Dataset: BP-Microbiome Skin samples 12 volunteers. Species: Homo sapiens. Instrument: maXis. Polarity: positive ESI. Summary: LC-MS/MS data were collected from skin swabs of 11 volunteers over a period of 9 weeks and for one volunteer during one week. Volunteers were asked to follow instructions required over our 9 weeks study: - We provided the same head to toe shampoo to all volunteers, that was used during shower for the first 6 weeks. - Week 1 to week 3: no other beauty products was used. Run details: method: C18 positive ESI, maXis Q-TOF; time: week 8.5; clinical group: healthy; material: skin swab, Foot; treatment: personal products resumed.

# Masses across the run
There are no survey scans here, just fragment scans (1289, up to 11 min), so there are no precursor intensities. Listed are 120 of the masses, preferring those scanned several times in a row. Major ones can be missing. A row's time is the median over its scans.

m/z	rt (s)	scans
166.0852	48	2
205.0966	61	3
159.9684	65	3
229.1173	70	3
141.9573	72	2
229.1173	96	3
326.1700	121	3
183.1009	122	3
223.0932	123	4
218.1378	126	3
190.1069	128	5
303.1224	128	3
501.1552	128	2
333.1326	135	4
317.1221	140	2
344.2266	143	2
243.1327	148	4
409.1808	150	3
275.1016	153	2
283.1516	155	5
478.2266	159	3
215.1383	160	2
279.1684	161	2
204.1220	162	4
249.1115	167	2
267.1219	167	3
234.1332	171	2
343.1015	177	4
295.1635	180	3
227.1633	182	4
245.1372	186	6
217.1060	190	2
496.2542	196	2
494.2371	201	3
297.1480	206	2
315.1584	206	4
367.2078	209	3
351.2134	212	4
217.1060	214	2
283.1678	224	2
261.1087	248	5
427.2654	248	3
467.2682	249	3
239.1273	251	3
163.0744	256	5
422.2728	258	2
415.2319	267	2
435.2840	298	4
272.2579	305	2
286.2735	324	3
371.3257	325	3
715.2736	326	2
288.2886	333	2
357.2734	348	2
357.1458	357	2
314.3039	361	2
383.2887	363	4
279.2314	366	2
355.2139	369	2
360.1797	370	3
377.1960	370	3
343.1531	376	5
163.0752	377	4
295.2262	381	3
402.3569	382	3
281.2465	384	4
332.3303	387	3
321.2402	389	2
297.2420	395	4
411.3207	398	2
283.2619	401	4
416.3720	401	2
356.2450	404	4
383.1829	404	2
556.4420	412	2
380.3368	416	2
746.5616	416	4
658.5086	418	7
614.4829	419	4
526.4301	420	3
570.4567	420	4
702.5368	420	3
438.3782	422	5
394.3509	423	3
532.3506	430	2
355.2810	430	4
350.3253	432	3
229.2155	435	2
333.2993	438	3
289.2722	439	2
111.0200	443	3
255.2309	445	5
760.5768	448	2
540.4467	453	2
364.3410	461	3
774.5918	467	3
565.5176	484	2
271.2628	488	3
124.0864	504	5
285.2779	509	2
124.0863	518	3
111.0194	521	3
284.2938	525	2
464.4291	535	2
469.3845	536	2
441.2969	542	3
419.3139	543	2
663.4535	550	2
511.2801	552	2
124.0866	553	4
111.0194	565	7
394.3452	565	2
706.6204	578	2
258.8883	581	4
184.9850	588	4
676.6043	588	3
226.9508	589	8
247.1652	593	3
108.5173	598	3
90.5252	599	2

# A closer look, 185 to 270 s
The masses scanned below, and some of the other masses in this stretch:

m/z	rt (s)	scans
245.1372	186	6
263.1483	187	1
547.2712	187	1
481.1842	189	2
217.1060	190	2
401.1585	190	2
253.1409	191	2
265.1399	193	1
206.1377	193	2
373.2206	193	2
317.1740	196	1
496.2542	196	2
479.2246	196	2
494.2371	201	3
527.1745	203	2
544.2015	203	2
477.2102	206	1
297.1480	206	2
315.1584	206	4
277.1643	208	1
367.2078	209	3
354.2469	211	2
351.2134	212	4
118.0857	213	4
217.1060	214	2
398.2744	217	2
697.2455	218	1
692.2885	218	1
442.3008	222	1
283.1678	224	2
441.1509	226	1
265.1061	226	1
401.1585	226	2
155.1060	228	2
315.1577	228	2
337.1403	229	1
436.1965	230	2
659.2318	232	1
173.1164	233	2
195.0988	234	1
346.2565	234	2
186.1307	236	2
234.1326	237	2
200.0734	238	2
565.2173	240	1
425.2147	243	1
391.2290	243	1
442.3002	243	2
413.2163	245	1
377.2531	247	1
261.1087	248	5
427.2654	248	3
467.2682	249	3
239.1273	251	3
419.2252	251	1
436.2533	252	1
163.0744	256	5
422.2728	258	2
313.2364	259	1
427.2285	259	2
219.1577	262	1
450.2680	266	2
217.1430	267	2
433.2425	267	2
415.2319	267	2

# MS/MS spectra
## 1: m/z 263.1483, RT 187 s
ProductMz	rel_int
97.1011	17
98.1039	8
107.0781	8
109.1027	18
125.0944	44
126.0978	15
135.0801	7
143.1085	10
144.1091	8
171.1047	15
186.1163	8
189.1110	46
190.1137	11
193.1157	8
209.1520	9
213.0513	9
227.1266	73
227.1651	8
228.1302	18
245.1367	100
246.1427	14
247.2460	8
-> Tentatively the lipid MG 9:1;O2 (C12H22O6, [M+H]+). This scan alone may not settle the call.
Fragment ions: 97.1011 C7H13+ (loss of C5H10O6); 135.0801 C9H11O+; 189.1110 C9H17O4+ (loss of C3H6O2); 227.1266 C12H19O4+ (loss of 2 H2O); 245.1367 C12H21O5+ (loss of H2O)

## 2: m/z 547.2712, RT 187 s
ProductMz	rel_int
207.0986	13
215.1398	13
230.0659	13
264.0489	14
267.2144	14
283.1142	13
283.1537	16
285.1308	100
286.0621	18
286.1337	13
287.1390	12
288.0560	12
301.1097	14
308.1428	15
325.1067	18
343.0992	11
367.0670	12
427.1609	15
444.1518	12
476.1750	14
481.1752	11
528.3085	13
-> Elutes with scan 1, and together they fit one molecule, C12H22O6, as [M+H]+ there and [2M+Na]+ here. That would make the ion C24H44NaO12+.

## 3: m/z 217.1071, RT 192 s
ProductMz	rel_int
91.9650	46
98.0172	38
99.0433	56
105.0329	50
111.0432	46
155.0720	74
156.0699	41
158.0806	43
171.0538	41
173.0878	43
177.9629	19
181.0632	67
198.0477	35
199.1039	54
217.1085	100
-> Ion formula probably C10H17O5+. This ion alone may not settle the call. Some main peaks are unassigned, so the spectrum may be mixed.

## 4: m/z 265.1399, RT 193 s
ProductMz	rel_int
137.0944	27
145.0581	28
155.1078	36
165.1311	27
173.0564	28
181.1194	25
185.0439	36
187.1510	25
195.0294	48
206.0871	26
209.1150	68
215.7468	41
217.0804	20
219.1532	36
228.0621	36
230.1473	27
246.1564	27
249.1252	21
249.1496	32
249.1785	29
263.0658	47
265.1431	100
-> Ion formula probably C13H22NaO4+. This ion alone may not settle the call. Some main peaks are unassigned, so the spectrum may be mixed.

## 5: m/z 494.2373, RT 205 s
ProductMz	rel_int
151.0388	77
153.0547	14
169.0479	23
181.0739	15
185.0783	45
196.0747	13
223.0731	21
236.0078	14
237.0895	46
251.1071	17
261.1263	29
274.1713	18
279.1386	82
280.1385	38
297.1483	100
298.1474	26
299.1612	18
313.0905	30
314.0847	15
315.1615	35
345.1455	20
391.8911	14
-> Composition C25H36NO9+; not identified further.
Fragment ions: 151.0388 C8H7O3+; 153.0547 C8H9O3+; 169.0479 C8H9O4+; 196.0747 C13H10NO+; 223.0731 C15H11O2+; 237.0895 C16H13O2+; 251.1071 C17H15O2+; 261.1263 C19H17O+; 280.1385 C11H22NO7+; 297.1483 C19H21O3+ (loss of C6H15NO6); 298.1474 C11H24NO8+ (loss of C14H12O); 299.1612 C19H23O3+ (loss of C6H13NO6); 313.0905 C14H17O8+ (loss of C11H19NO); 314.0847 C13H16NO8+ (loss of C12H20O); 345.1455 C23H21O3+

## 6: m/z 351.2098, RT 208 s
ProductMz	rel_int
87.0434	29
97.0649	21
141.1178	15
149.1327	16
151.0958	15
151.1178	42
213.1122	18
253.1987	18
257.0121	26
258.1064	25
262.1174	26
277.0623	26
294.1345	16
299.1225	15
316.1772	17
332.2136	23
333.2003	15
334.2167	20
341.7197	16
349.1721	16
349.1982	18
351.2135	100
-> Losses from the precursor: H2O to 333.2003. By mass alone: 149.1327 C11H17+, 87.0434 C4H7O2+.

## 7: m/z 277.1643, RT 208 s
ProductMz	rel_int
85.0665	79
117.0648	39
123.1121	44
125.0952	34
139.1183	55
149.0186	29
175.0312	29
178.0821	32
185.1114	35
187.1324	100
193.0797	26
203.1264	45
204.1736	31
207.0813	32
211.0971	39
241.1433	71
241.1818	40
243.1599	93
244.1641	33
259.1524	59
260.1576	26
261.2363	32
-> Losses from the precursor: H2O to 259.1524, 2 H2O to 241.1433. By mass alone: 117.0648 C4H9N2O2+.

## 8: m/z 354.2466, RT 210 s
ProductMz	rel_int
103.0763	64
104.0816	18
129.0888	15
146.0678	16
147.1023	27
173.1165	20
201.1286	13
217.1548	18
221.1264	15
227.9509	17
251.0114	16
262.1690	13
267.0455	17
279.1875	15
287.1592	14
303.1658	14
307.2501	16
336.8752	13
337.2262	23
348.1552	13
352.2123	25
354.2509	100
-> By mass alone: 103.0763 C5H11O2+.

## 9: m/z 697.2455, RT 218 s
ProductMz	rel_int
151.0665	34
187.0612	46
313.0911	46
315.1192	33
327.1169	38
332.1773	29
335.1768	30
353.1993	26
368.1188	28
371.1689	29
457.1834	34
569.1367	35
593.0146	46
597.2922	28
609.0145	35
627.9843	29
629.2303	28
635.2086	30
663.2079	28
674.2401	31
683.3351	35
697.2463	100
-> Ion formula probably C34H42NaO14+. This ion alone may not settle the call.
Fragment ions: 187.0612 C8H11O5+; 697.2463 C34H42NaO14+ precursor

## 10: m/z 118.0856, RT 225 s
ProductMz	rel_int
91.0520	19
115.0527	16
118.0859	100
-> Composition C5H12NO2+; not identified further. This scan alone may not settle the call.

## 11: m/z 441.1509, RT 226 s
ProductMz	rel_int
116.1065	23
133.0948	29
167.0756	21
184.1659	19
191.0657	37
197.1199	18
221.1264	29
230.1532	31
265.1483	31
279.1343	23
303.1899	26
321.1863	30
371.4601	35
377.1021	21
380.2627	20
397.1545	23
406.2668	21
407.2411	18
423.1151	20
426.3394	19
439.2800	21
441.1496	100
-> Composition C22H26NaO8+; not identified further. This ion alone may not settle the call. Some main peaks are unassigned, so the spectrum may be mixed.

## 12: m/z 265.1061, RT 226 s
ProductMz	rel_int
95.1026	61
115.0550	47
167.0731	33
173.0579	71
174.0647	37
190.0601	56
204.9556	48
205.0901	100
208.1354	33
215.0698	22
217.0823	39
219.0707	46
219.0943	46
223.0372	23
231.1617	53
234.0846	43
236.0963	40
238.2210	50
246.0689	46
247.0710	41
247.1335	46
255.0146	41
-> Ion formula probably C14H17O5+. This scan alone may not settle the call. Some main peaks are unassigned, so the spectrum may be mixed.

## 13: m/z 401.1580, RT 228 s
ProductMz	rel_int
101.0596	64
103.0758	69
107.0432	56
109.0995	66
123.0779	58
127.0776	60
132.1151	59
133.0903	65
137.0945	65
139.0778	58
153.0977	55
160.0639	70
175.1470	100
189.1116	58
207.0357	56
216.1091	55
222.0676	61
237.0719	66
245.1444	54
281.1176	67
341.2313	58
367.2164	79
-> Ion formula probably C22H25O7+. This scan alone may not settle the call. Some main peaks are unassigned, so the spectrum may be mixed.

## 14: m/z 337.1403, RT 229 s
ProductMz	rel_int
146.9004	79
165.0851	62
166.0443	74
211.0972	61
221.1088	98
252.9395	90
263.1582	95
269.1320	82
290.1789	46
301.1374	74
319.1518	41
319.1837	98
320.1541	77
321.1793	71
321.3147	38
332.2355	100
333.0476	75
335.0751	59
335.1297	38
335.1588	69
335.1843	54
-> Ion formula probably C19H22NaO4+. This ion alone may not settle the call. Some main peaks are unassigned, so the spectrum may be mixed.

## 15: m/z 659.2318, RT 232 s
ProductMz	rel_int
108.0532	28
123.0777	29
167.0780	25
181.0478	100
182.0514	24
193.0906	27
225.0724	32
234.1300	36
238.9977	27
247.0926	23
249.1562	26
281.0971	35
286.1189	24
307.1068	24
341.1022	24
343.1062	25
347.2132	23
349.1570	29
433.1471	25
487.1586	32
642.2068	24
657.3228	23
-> Losses from the precursor: NH3 to 642.2068.

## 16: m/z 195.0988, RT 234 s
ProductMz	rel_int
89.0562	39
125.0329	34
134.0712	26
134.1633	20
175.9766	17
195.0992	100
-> Ion formula probably C9H16NaO3+. This ion alone may not settle the call.

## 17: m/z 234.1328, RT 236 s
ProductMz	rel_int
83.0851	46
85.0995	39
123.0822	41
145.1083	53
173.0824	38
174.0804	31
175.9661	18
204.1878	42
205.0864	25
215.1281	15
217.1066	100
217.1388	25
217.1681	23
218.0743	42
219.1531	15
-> Composition C10H20NO5+; not identified further. This scan alone may not settle the call.

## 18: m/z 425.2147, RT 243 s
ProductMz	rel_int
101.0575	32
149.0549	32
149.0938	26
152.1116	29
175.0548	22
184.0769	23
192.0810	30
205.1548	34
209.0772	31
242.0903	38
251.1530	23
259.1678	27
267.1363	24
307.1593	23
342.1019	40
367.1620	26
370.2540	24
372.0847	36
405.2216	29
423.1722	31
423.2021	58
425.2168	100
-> Unassigned.

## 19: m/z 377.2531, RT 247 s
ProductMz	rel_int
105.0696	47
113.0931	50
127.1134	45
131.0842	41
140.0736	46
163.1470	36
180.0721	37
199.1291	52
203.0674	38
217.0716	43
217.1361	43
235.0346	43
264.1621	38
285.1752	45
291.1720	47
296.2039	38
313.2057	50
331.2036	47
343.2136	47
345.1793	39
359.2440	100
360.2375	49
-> Losses from the precursor: H2O to 359.2440. By mass alone: 105.0696 C8H9+.

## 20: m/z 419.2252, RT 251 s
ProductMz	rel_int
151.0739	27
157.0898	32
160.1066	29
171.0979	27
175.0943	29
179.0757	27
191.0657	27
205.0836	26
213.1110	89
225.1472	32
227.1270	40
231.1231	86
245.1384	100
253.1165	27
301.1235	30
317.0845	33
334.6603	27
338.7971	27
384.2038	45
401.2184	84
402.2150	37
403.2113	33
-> Ion formula probably C20H35O9+. This scan alone may not settle the call. Some main peaks are unassigned, so the spectrum may be mixed.

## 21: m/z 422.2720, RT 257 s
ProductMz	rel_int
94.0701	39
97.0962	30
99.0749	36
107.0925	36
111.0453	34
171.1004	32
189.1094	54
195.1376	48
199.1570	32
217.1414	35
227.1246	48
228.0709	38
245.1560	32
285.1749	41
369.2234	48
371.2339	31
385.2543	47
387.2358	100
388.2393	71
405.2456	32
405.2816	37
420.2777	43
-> Composition C20H40NO8+; not identified further. This scan alone may not settle the call. Some main peaks are unassigned, so the spectrum may be mixed.

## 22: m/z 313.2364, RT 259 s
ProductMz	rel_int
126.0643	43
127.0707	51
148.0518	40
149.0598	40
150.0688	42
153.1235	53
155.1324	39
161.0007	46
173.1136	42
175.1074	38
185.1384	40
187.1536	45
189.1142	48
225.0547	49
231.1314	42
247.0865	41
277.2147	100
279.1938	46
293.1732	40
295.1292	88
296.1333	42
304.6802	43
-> Ion formula probably C18H33O4+. This scan alone may not settle the call. Some main peaks are unassigned, so the spectrum may be mixed.

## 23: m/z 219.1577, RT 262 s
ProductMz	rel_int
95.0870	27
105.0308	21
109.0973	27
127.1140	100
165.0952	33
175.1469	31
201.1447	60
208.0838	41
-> Ion formula probably C11H23O4+. Some main peaks are unassigned, so the spectrum may be mixed.

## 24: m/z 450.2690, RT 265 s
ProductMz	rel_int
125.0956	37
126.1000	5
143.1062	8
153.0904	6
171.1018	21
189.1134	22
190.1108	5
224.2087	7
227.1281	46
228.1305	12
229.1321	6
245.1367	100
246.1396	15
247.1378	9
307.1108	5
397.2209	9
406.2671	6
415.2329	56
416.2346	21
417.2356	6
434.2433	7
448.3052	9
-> Ion formula probably C21H40NO9+.
Fragment ions: 125.0956 C8H13O+; 143.1062 C8H15O2+; 153.0904 C9H13O2+; 171.1018 C9H15O3+; 189.1134 C9H17O4+; 227.1281 C12H19O4+; 245.1367 C12H21O5+; 397.2209 C21H33O7+ (loss of 2 H2O + NH3); 415.2329 C21H35O8+ (loss of H2O + NH3)

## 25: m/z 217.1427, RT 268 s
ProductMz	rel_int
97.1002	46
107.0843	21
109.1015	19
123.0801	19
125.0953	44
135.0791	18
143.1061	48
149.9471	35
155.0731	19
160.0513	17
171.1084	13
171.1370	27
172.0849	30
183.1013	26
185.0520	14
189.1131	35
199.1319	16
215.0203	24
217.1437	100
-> Ion formula probably C11H21O4+.
Fragment ions: 97.1002 C7H13+ (loss of C4H8O4); 107.0843 C8H11+; 109.1015 C8H13+ (loss of C3H8O4); 123.0801 C8H11O+; 125.0953 C8H13O+ (loss of C3H8O3); 135.0791 C9H11O+; 143.1061 C8H15O2+ (loss of C3H6O2); 171.1370 C10H19O2+ (loss of CH2O2); 183.1013 C10H15O3+; 189.1131 C9H17O4+ (loss of C2H4); 199.1319 C11H19O3+ (loss of H2O); 217.1437 C11H21O4+ precursor

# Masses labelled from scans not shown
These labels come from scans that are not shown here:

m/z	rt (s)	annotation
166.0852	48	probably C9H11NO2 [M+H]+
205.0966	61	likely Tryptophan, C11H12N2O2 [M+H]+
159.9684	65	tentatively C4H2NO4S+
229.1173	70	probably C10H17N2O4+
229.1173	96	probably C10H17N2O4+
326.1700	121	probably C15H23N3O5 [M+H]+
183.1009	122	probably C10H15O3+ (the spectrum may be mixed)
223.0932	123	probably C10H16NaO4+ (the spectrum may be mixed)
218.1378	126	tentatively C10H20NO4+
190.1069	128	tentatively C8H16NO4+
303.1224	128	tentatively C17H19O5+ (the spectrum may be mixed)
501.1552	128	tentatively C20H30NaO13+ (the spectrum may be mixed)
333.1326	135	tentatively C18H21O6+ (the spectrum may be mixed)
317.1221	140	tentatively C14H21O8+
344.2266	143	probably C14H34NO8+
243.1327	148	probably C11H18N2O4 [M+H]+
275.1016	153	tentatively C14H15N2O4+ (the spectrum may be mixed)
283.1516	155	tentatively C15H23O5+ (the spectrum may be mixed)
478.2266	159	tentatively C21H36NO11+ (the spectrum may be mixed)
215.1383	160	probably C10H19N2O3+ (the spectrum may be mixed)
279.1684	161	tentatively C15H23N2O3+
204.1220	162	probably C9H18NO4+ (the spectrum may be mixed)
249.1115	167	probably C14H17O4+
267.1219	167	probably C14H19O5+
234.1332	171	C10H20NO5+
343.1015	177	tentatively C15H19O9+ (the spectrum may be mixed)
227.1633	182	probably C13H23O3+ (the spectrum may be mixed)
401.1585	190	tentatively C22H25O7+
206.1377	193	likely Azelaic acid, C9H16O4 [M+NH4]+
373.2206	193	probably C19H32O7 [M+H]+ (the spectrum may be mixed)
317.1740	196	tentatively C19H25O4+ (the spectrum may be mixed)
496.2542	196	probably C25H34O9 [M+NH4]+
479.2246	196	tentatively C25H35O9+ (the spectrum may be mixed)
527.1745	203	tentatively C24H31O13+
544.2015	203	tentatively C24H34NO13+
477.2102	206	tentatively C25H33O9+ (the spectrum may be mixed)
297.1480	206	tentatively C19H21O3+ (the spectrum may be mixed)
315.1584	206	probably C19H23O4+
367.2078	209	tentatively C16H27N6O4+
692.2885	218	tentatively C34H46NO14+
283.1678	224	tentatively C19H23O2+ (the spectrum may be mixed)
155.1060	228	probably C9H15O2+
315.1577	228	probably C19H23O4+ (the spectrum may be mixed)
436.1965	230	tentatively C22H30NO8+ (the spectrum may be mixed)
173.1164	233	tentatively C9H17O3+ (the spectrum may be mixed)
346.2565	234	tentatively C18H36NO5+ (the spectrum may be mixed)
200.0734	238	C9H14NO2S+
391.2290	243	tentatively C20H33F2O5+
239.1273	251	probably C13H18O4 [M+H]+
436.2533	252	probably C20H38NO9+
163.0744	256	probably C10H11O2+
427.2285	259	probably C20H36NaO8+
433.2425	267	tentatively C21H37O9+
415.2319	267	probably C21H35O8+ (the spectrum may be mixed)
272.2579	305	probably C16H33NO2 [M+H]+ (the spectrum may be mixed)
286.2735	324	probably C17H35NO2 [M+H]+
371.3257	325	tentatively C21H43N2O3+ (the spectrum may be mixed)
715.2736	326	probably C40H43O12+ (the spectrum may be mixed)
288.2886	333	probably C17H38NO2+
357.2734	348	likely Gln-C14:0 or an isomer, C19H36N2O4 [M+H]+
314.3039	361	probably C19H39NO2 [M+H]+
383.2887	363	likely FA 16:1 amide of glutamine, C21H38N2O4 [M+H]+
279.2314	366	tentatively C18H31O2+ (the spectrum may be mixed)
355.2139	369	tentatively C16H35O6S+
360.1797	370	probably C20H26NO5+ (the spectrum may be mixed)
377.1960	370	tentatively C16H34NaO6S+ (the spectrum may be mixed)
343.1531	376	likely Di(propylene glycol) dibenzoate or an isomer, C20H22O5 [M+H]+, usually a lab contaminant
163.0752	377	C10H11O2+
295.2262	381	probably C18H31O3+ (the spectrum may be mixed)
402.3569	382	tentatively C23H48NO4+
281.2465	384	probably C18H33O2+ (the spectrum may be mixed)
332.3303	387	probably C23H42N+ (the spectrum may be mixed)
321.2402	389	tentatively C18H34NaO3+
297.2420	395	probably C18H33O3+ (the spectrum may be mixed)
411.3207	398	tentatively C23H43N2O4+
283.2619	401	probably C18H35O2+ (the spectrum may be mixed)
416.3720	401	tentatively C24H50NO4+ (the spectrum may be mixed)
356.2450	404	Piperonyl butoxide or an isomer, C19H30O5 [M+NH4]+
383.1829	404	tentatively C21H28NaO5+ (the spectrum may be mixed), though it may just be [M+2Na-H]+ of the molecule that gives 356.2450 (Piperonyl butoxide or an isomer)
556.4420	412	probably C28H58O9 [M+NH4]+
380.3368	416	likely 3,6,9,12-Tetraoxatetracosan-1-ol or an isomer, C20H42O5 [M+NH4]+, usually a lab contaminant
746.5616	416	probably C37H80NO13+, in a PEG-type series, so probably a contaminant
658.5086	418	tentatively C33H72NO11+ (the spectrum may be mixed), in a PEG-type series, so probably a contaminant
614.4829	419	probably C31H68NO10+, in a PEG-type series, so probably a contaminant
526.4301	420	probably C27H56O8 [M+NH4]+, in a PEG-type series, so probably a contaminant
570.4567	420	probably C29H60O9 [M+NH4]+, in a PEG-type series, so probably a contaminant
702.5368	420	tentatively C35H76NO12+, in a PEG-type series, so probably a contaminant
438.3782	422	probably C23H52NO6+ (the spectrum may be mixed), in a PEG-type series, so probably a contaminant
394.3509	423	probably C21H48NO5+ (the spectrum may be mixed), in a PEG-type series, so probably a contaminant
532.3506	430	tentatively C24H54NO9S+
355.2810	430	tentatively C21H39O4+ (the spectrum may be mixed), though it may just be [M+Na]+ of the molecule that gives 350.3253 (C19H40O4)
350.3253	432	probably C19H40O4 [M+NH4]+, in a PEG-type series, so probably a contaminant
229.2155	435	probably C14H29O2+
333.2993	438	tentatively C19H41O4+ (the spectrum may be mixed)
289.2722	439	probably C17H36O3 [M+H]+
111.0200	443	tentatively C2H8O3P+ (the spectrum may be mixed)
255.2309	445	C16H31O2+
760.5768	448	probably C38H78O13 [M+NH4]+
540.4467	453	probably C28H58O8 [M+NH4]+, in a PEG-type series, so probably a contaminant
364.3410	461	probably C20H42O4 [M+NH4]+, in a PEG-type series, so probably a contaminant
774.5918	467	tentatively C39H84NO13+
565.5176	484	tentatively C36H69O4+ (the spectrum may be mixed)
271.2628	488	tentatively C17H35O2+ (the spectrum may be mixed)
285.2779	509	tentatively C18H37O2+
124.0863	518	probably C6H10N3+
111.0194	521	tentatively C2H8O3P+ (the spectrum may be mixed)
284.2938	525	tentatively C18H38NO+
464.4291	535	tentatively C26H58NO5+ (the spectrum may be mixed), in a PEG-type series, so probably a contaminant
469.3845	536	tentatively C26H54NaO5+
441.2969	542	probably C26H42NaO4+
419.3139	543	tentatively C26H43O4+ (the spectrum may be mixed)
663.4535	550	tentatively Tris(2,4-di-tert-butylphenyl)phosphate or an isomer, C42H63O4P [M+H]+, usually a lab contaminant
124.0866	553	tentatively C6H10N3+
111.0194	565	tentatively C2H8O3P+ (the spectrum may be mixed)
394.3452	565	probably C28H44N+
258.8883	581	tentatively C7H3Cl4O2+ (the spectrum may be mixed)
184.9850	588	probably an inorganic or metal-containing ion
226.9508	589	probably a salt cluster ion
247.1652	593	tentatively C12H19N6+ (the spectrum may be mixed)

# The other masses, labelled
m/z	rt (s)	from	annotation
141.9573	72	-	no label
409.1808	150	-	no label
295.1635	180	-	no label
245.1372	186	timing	probably [M+H-H2O]+ of the molecule that gives 263.1483 (tentatively MG 9:1;O2)
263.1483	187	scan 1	tentatively MG 9:1;O2, C12H22O6 [M+H]+
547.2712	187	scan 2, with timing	probably [2M+Na]+ of the molecule that gives 263.1483 (tentatively MG 9:1;O2)
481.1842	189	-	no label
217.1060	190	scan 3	tentatively C10H17O5+ (the spectrum may be mixed)
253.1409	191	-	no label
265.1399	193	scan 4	tentatively C13H22NaO4+ (the spectrum may be mixed)
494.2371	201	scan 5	C25H36NO9+
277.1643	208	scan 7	no label
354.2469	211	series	probably an ethoxylated polymer, one of a series with steps of C2H4O
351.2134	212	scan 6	no label
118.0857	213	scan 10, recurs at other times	probably C5H12NO2+ (perhaps background, or a peak's tail)
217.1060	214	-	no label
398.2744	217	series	probably an ethoxylated polymer, one of a series with steps of C2H4O
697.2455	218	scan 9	tentatively C34H42NaO14+
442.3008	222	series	probably an ethoxylated polymer, one of a series with steps of C2H4O
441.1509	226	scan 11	probably C22H26NaO8+ (the spectrum may be mixed)
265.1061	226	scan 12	tentatively C14H17O5+ (the spectrum may be mixed)
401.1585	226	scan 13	tentatively C22H25O7+ (the spectrum may be mixed)
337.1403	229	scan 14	tentatively C19H22NaO4+ (the spectrum may be mixed)
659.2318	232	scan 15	no label
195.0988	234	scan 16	tentatively C9H16NaO3+
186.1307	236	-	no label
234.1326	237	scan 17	probably C10H20NO5+
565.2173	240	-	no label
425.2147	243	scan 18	no label
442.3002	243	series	probably an ethoxylated polymer, one of a series with steps of C2H4O
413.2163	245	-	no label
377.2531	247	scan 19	no label
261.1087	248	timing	probably [M+Na]+ of the molecule that gives 239.1273 (C13H18O4)
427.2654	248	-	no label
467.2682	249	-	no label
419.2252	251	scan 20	tentatively C20H35O9+ (the spectrum may be mixed)
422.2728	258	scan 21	probably C20H40NO8+ (the spectrum may be mixed)
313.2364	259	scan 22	tentatively C18H33O4+ (the spectrum may be mixed)
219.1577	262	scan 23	tentatively C11H23O4+ (the spectrum may be mixed)
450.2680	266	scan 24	tentatively C21H40NO9+
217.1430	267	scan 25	tentatively C11H21O4+
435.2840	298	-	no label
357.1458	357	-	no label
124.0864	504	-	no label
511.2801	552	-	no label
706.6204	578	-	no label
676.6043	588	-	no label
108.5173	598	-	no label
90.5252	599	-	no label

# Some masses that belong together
- At 187 s, 3 masses probably come from one molecule, tentatively MG 9:1;O2 (C12H22O6): 263.1483 [M+H]+, 245.1372 [M+H-H2O]+ and 547.2712 [2M+Na]+.
- At 251 s, 2 masses probably come from one molecule, C13H18O4: 239.1273 [M+H]+ and 261.1087 [M+Na]+.